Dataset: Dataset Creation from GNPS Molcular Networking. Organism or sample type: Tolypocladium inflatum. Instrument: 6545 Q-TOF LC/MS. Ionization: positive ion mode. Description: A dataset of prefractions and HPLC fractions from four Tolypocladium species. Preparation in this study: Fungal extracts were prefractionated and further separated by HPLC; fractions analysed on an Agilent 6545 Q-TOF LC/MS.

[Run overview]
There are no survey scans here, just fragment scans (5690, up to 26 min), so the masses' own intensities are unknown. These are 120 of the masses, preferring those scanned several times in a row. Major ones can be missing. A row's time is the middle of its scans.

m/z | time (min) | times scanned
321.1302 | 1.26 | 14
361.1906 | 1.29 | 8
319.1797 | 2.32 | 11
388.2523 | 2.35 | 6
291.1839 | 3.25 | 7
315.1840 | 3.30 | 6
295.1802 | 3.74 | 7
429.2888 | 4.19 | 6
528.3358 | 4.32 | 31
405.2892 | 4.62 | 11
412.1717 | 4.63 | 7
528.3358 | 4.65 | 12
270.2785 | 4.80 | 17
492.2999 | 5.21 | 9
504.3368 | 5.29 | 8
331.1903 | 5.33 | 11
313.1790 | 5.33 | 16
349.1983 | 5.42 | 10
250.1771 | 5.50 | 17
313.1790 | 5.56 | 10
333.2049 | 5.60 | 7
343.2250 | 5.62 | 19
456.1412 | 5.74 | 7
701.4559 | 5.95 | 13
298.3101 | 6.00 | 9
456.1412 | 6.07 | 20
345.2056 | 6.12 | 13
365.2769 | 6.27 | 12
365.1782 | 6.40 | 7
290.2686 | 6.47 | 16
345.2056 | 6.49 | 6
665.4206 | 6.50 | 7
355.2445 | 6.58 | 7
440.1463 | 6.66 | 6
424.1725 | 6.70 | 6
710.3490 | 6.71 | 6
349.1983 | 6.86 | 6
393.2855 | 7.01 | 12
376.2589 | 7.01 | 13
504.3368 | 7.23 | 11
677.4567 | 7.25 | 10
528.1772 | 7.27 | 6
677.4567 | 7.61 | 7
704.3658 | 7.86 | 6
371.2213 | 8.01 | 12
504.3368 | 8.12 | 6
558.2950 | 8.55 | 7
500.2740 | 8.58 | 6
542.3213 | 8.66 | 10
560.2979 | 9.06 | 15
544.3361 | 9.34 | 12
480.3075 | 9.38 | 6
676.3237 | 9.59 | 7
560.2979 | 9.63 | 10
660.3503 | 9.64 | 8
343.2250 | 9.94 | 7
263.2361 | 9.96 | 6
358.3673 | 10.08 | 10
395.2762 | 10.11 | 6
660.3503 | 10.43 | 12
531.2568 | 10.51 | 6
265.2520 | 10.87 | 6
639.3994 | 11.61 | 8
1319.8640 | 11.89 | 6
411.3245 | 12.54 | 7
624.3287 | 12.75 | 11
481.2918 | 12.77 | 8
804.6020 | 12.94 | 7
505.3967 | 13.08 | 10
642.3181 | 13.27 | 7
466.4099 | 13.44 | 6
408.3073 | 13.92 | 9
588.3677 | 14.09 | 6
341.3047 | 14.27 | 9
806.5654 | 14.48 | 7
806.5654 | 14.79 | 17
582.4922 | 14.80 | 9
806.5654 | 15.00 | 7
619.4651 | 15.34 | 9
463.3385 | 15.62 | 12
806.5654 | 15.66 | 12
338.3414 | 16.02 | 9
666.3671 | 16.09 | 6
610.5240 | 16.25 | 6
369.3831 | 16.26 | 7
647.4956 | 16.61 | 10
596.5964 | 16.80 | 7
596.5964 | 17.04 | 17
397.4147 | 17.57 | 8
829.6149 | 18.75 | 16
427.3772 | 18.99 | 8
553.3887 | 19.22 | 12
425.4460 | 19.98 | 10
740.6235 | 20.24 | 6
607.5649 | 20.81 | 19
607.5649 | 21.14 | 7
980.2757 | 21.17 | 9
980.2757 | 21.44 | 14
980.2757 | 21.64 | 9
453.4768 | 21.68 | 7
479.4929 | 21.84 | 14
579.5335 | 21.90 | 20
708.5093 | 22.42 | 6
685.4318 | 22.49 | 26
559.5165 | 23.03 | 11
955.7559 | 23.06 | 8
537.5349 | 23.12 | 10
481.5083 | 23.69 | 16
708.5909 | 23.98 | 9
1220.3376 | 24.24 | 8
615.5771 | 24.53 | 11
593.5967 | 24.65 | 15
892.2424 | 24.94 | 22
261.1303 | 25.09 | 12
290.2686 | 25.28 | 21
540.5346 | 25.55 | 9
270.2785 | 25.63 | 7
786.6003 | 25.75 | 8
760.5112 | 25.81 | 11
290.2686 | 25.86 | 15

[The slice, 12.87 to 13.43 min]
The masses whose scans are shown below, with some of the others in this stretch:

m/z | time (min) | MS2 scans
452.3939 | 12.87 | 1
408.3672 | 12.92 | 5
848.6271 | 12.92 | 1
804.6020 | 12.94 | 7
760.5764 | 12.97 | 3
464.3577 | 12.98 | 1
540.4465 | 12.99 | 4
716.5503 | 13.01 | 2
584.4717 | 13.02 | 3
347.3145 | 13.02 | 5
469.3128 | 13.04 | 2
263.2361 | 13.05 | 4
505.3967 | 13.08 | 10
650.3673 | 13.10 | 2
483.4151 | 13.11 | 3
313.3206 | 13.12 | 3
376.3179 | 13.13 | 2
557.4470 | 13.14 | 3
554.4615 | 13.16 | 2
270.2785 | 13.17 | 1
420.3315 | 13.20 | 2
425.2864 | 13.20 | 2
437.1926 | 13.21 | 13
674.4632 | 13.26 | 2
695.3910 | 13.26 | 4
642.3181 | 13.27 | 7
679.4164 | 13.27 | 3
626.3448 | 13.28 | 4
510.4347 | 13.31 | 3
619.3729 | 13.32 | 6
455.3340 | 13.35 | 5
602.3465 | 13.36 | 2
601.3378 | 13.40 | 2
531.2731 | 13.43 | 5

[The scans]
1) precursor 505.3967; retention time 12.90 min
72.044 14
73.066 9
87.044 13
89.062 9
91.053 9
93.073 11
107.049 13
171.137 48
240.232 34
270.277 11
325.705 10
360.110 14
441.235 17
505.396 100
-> Small ions: 107.049 C7H7O+, 87.044 C4H7O2+, 72.044 C3H6NO+. No confident formula. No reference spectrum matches.

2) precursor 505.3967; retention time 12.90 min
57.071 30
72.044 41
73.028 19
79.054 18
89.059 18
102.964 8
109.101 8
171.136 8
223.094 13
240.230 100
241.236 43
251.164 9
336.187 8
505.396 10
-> Small ions: 89.059 C4H9O2+, 79.054 C6H7+, 72.044 C3H6NO+. Often a marker: 89.059 (polyethylene glycol unit); isomers are possible. No confident formula. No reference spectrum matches.

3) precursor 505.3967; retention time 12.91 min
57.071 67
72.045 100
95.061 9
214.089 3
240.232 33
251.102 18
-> Small ions: 95.061 C5H7N2+, 72.045 C3H6NO+, 57.071 C4H9+. No confident formula. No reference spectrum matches.

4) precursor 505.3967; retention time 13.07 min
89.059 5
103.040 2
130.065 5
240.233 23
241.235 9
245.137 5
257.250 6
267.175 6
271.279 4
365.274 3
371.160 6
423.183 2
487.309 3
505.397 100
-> Small ions: 130.065 C9H8N+, 103.040 C4H7O3+. Often a marker: 130.065 (indole methylene); isomers are possible. No confident formula. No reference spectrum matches.

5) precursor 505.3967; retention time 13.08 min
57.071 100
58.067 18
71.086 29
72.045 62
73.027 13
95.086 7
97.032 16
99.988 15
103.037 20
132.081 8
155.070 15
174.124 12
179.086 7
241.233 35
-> Small ions: 132.081 C9H10N+, 95.086 C7H11+, 72.045 C3H6NO+, 71.086 C5H11+. No confident formula. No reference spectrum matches.

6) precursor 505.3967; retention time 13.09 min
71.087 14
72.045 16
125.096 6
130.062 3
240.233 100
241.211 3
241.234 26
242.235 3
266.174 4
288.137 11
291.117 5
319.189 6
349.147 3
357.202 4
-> Small ions: 125.096 C8H13O+, 72.045 C3H6NO+. No confident formula. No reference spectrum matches.

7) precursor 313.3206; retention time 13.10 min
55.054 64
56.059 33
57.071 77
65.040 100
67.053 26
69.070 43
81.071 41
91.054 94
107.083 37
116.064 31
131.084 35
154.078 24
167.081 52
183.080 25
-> Small ions: 91.054 C7H7+, 69.070 C5H9+, 57.071 C4H9+, 55.054 C4H7+. Often a marker: 91.054 (benzyl or tropylium); isomers are possible. No confident formula. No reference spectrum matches.

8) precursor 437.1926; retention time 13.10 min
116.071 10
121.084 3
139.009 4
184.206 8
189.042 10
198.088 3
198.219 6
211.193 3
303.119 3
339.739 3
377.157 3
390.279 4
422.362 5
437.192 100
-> Best ion formula, uncertain: C24H30NaO6+. A better scan would help confirm this.

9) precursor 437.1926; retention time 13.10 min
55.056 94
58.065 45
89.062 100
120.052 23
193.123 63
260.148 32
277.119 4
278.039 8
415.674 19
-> Best ion formula, uncertain: C24H30NaO6+. A better scan would help confirm this. Some main peaks are unassigned, so the spectrum may be mixed.

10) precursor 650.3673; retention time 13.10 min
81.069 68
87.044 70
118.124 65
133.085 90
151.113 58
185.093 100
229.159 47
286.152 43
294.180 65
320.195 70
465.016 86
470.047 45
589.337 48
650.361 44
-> Small ions: 87.044 C4H7O2+. No confident formula. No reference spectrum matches.

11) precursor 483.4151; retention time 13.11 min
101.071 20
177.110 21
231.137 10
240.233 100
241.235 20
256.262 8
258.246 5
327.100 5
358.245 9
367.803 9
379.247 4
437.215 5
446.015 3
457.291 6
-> Small ions: 101.071 C4H9N2O+. Candidate ion formulas, none certain: C28H55N2O4+ 0.09. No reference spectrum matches.

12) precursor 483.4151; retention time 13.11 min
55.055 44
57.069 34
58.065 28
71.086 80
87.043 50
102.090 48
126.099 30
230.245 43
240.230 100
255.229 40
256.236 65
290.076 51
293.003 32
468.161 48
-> Small ions: 71.086 C5H11+, 58.065 C3H8N+. No confident formula. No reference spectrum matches.

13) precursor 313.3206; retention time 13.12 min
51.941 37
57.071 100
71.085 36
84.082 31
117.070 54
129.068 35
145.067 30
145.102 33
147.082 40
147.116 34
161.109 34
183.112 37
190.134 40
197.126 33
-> Best ion formula, uncertain: C19H41N2O+. The call may need more than this one scan. Some main peaks are unassigned, so the spectrum may be mixed.

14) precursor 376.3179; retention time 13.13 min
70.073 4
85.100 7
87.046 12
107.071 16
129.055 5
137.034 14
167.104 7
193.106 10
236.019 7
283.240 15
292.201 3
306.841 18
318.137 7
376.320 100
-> Small ions: 129.055 C6H9O3+, 107.071 C4H11O3+. No confident formula. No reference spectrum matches.

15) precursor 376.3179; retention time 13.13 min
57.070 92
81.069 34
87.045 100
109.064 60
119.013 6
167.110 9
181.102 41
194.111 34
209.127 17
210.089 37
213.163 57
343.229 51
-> Small ions: 87.045 C4H7O2+, 57.070 C4H9+. No confident formula. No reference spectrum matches.

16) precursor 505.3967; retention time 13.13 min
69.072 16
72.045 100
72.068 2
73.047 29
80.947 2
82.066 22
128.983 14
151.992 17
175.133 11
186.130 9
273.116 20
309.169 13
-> Small ions: 82.066 C5H8N+, 72.045 C3H6NO+. No confident formula. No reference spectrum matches.

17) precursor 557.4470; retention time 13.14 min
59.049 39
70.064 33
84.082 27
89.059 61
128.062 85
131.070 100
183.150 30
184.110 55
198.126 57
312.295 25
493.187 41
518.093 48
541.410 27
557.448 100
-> Small ions: 131.070 C6H11O3+, 89.059 C4H9O2+, 59.049 C3H7O+. Often a marker: 89.059 (polyethylene glycol unit); isomers are possible. No confident formula. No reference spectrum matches.

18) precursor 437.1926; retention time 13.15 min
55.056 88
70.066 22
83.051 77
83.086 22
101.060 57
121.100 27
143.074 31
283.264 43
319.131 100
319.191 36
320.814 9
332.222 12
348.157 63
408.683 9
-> Small ions: 101.060 C5H9O2+, 83.086 C6H11+, 70.066 C4H8N+. Often a marker: 70.066 (proline immonium); isomers are possible. No confident formula. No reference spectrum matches.

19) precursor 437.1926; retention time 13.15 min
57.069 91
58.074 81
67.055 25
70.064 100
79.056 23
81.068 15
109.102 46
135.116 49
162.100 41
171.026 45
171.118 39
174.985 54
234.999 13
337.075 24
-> Small ions: 171.118 C13H15+, 67.055 C5H7+. No confident formula. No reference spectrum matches.

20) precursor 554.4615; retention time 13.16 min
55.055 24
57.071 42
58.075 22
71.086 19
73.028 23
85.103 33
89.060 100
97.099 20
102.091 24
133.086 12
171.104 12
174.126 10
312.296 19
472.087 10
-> Best ion formula, uncertain: C29H64NO8+. Estimated probability 0.74.
Fragment ions:
- 57.071 C4H9+
- 71.086 C5H11+
- 73.028 C3H5O2+
- 171.104 C12H13N+•

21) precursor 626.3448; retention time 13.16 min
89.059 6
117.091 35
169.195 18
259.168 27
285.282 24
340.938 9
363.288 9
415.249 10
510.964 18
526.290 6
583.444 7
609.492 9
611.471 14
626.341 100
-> Small ions: 169.195 C12H25+, 117.091 C6H13O2+. No confident formula. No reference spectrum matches.

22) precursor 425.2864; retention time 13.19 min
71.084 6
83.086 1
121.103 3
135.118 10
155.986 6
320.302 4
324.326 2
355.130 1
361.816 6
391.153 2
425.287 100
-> Composition C22H42NaO6+; not identified further. This ion alone may not settle the call.

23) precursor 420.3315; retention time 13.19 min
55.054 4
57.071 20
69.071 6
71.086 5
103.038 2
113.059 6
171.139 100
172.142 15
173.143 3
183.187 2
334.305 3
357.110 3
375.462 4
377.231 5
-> [M+NH4]+ of C22H42O6, probably Triethylene glycol bis(2-ethylhexanoate), CCCCC(CC)C(=O)OCCOCCOCCOC(=O)C(CC)CCCC. Estimated probability 0.84.
Fragment ions:
- 55.054 C4H7+
- 57.071 C4H9+
- 69.071 C5H9+
- 71.086 C5H11+
- 171.139 C10H19O2+
Candidates for C22H42O6 [M+NH4]+, with the chance of each:
- Triethylene glycol bis(2-ethylhexanoate), CCCCC(CC)C(=O)OCCOCCOCCOC(=O)C(CC)CCCC (84%)
- something else (16%)

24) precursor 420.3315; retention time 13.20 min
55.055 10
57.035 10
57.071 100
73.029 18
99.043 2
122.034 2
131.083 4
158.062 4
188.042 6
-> [M+NH4]+ of C22H42O6, probably Triethylene glycol bis(2-ethylhexanoate), CCCCC(CC)C(=O)OCCOCCOCCOC(=O)C(CC)CCCC. A better scan would help confirm this. Estimated probability 0.80.
Fragment ions:
- 55.055 C4H7+
- 57.071 C4H9+
- 73.029 C3H5O2+
Candidates for C22H42O6 [M+NH4]+, with the chance of each:
- Triethylene glycol bis(2-ethylhexanoate), CCCCC(CC)C(=O)OCCOCCOCCOC(=O)C(CC)CCCC (80%)
- something else (20%)

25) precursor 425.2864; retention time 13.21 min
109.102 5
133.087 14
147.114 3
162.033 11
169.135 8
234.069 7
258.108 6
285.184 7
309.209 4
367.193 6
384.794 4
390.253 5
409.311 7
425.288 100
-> Elutes with scan 23, and the two masses fit one molecule, C22H42O6, as [M+NH4]+ there and [M+Na]+ here. From this scan alone: [M+Na]+ of C22H42O6; probably Span 40, CCCCCCCCCCCCCCCC(=O)OCC(O)C1OCC(O)C1O or a near isomer.

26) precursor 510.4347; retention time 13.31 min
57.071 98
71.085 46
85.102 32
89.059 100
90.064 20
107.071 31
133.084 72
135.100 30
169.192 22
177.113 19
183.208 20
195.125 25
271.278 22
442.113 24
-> Ion C27H60NO7+, likely [M+NH4]+ of C27H56O7; structure open. Estimated probability 0.74.
Fragment ions:
- 57.071 C4H9+
- 71.085 C5H11+
- 85.102 C6H13+
- 107.071 C4H11O3+
Candidates for C27H56O7 [M+NH4]+, with the chance of each:
- CCCCCCCCCCCCCCCOCCOCCOCCOCCOCCOCCO (29%)
- CC(C)(C)OCCCCCCCCCCCCCOCCOCCOCCOCCOCCO (5%)
- something else (66%)

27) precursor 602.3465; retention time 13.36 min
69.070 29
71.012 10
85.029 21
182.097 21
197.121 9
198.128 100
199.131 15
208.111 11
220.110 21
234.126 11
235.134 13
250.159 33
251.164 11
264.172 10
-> Best ion formula, uncertain: C37H48NO6+. Estimated probability 0.56.
Fragment ions:
- 69.070 C5H9+
- 71.012 C3H3O2+
- 85.029 C4H5O2+
- 182.097 C13H12N+
- 198.128 C14H16N+
- 220.110 C13H16O3+•
- 234.126 C14H18O3+•
- 235.134 C14H19O3+
- 250.159 C18H20N+
Candidates for C37H47NO6 [M+H]+, with the chance of each:
- CC(C)=CCc1cccc2[nH]c3c(c12)CC1CCC2(O)C45OC4C4OC(C6OC6(C)C)OC(C)(C)C4OC5=CCC2(C)C31C (13%)
- something else (87%)

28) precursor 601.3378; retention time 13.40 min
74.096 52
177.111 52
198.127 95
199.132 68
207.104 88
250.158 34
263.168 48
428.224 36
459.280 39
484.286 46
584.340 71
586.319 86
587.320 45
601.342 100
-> Small ions: 74.096 C4H12N+. No confident formula. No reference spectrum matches.

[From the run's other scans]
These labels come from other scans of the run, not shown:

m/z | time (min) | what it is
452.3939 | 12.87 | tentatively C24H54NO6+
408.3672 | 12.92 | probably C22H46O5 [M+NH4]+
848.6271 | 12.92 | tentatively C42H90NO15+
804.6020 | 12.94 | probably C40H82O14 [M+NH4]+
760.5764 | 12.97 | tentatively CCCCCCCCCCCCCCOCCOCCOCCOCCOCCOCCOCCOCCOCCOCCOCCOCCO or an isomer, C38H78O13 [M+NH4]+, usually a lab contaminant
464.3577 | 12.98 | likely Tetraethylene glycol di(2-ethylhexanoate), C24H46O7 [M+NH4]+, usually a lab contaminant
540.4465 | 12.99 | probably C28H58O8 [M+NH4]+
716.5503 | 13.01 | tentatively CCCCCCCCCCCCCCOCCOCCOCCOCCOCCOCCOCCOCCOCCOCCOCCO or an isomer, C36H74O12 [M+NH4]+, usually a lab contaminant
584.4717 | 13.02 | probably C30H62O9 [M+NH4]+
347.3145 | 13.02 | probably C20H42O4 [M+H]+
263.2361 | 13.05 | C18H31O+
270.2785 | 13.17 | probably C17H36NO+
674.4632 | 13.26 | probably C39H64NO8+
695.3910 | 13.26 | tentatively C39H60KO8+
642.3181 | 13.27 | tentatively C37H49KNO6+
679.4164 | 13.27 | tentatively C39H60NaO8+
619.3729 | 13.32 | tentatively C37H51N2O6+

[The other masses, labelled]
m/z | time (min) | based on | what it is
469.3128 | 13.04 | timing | probably [M+Na]+ of the molecule that gives 464.3577 (likely Tetraethylene glycol di(2-ethylhexanoate)), usually a lab contaminant
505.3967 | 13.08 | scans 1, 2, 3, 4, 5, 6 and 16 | not assigned
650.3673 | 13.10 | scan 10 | not assigned
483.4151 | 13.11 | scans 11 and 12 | not assigned
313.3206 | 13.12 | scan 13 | tentatively C19H41N2O+ (the spectrum may be mixed)
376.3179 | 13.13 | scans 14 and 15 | not assigned
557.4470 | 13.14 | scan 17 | not assigned
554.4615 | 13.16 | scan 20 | tentatively C29H64NO8+
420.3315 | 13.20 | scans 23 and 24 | likely Triethylene glycol bis(2-ethylhexanoate), C22H42O6 [M+NH4]+, usually a lab contaminant
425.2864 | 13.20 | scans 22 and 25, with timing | likely Span 40 or an isomer, C22H42O6 [M+Na]+, usually a lab contaminant, though it may just be [M+Na]+ of the molecule that gives 420.3315 (likely Triethylene glycol bis(2-ethylhexanoate)), usually a lab contaminant
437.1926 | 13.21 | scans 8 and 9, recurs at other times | tentatively C24H30NaO6+ (perhaps background, or a peak's tail)
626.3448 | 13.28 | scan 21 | not assigned
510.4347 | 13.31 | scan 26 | probably C27H56O7 [M+NH4]+
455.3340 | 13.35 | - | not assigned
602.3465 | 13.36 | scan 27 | tentatively C37H48NO6+
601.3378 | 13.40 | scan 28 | not assigned
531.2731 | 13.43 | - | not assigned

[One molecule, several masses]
- At 12.98 min, 2 masses probably come from one molecule, likely Tetraethylene glycol di(2-ethylhexanoate) (C24H46O7), usually a lab contaminant: 464.3577 [M+NH4]+ and 469.3128 [M+Na]+.